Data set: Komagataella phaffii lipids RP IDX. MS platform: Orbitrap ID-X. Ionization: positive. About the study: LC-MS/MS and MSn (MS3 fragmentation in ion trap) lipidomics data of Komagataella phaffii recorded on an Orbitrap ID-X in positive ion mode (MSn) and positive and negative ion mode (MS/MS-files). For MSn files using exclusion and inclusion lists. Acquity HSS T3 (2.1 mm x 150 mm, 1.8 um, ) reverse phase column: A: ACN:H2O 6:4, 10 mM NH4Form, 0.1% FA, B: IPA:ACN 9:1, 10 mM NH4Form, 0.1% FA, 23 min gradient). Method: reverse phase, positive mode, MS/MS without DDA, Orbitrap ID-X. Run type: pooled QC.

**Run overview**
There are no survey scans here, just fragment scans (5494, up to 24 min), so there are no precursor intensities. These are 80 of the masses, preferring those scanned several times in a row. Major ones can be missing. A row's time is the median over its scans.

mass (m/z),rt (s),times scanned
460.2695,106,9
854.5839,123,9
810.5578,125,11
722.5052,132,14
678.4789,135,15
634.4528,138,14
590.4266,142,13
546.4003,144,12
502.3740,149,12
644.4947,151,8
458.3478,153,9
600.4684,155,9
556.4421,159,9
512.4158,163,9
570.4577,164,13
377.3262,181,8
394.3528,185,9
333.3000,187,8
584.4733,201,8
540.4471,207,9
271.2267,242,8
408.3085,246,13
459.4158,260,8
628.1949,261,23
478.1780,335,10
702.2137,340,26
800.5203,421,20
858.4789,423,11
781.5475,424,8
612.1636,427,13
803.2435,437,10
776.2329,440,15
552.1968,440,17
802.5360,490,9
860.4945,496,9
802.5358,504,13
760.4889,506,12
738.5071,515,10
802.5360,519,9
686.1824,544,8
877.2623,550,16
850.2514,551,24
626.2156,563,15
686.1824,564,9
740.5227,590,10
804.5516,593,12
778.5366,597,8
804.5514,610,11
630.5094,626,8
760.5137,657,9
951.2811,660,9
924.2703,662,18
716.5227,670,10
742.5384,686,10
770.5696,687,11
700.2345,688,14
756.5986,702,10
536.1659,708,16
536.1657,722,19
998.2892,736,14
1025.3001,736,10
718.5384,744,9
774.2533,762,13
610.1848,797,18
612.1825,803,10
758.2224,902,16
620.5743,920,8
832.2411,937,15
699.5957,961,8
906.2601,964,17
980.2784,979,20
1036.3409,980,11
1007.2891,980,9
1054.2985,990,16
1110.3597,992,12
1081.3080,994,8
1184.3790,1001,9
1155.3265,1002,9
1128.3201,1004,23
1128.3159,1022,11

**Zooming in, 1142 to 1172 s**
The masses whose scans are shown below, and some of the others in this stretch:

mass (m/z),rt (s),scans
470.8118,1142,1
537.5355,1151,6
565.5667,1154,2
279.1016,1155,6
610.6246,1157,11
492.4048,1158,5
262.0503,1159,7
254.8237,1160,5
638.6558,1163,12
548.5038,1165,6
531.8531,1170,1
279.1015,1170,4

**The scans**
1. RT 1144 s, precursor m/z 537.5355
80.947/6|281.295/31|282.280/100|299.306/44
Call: [M+H]+ of C34H68N2O2; probably N-[2-(hexadecanoylamino)ethyl]hexadecanamide, CCCCCCCCCCCCCCCC(=O)NCCNC(=O)CCCCCCCCCCCCCCC or a near isomer.
Peaks: 281.295: C18H37N2+; 282.280: C18H36NO+

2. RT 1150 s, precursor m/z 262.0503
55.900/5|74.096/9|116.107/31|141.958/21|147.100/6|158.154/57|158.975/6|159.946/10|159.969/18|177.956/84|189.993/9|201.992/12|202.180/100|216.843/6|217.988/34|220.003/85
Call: Losses from the precursor: C3H6 to 220.003. No confident formula. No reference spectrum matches.

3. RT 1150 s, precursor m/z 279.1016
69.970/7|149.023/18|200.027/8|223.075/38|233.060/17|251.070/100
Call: Tentative composition C18H15O3+.
Peaks: 149.023: C8H5O3+; 223.075: C15H11O2+; 233.060: C16H9O2+; 251.070: C16H11O3+

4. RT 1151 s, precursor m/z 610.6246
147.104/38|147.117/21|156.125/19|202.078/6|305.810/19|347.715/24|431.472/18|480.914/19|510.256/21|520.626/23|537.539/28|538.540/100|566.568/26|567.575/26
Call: Likely inorganic or metal-containing ion.

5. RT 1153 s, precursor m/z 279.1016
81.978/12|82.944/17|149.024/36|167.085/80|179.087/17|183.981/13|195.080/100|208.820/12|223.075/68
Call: Ion formula C18H15O3+; adduct and structure open.
Peaks: 149.024: C8H5O3+; 167.085: C13H11+; 195.080: C14H11O+; 223.075: C15H11O2+
Structure candidates for C18H14O3 [M+H]+, most likely first: 2-ethoxy-3-phenylnaphthalene-1,4-dione, CCOC1=C(c2ccccc2)C(=O)c2ccccc2C1=O 0.25; none of these 0.75

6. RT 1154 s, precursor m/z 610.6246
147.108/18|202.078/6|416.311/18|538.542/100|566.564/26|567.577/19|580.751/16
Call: Likely inorganic or metal-containing ion.

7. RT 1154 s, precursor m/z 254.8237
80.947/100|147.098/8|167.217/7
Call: Likely salt cluster ion: Cl4Na5+. This scan alone may not settle the call.

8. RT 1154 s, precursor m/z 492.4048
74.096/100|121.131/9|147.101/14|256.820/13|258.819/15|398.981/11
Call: Small ions: 74.096 C4H12N+. Ranked ion formulas (unconfirmed): C30H54NO4+, score 0.35. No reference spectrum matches.

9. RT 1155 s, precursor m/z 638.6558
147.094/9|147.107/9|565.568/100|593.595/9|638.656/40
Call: Likely inorganic or metal-containing ion.

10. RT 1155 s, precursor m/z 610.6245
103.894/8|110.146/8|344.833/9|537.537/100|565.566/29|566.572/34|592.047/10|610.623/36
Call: Likely inorganic or metal-containing ion.

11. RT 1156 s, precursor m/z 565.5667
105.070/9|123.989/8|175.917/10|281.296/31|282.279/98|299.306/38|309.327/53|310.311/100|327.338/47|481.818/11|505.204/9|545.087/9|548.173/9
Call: Ion formula C36H73N2O2+; adduct and structure open.

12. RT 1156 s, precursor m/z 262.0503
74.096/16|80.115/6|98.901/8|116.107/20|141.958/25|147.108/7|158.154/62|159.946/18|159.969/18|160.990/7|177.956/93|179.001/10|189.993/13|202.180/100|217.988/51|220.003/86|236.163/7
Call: Losses from the precursor: C3H6 to 220.003. No confident formula. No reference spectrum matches.

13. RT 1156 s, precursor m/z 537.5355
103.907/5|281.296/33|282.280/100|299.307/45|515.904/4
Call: [M+H]+ of C34H68N2O2; probably N-[2-(hexadecanoylamino)ethyl]hexadecanamide, CCCCCCCCCCCCCCCC(=O)NCCNC(=O)CCCCCCCCCCCCCCC or a near isomer. Class: Fatty Acyls.
Peaks: 282.280: C18H36NO+

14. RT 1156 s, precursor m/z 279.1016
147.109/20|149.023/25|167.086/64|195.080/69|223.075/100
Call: Ion formula C18H15O3+; adduct and structure open.
Peaks: 149.023: C8H5O3+; 167.086: C13H11+; 195.080: C14H11O+; 223.075: C15H11O2+

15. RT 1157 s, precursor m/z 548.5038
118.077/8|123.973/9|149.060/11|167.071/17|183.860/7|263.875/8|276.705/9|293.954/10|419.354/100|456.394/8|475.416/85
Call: Ion formula C35H66NO3+; adduct and structure open. This scan alone may not settle the call.

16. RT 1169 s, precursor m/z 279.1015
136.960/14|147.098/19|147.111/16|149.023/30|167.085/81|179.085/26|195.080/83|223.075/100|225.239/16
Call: Ion formula C18H15O3+; adduct and structure open.
Peaks: 149.023: C8H5O3+; 167.085: C13H11+; 179.085: C14H11+; 195.080: C14H11O+; 223.075: C15H11O2+

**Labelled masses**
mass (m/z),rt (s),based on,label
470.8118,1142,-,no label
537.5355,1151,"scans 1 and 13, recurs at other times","likely N-[2-(hexadecanoylamino)ethyl]hexadecanamide or an isomer, C34H68N2O2 [M+H]+, usually a lab contaminant (perhaps background, or a peak's tail)"
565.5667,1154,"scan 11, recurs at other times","probably C36H73N2O2+ (perhaps background, or a peak's tail)"
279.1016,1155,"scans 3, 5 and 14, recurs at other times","tentatively C18H15O3+ (perhaps background, or a peak's tail)"
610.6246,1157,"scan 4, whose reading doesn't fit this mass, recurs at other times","no label (perhaps background, or a peak's tail)"
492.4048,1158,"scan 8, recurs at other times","no label (perhaps background, or a peak's tail)"
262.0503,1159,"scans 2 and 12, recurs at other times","no label (perhaps background, or a peak's tail)"
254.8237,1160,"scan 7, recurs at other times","probably a salt cluster ion (perhaps background, or a peak's tail)"
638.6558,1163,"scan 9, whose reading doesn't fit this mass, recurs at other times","no label (perhaps background, or a peak's tail)"
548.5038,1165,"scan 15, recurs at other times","probably C35H66NO3+ (perhaps background, or a peak's tail)"
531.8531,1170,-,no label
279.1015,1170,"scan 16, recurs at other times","C18H15O3+ (perhaps background, or a peak's tail)"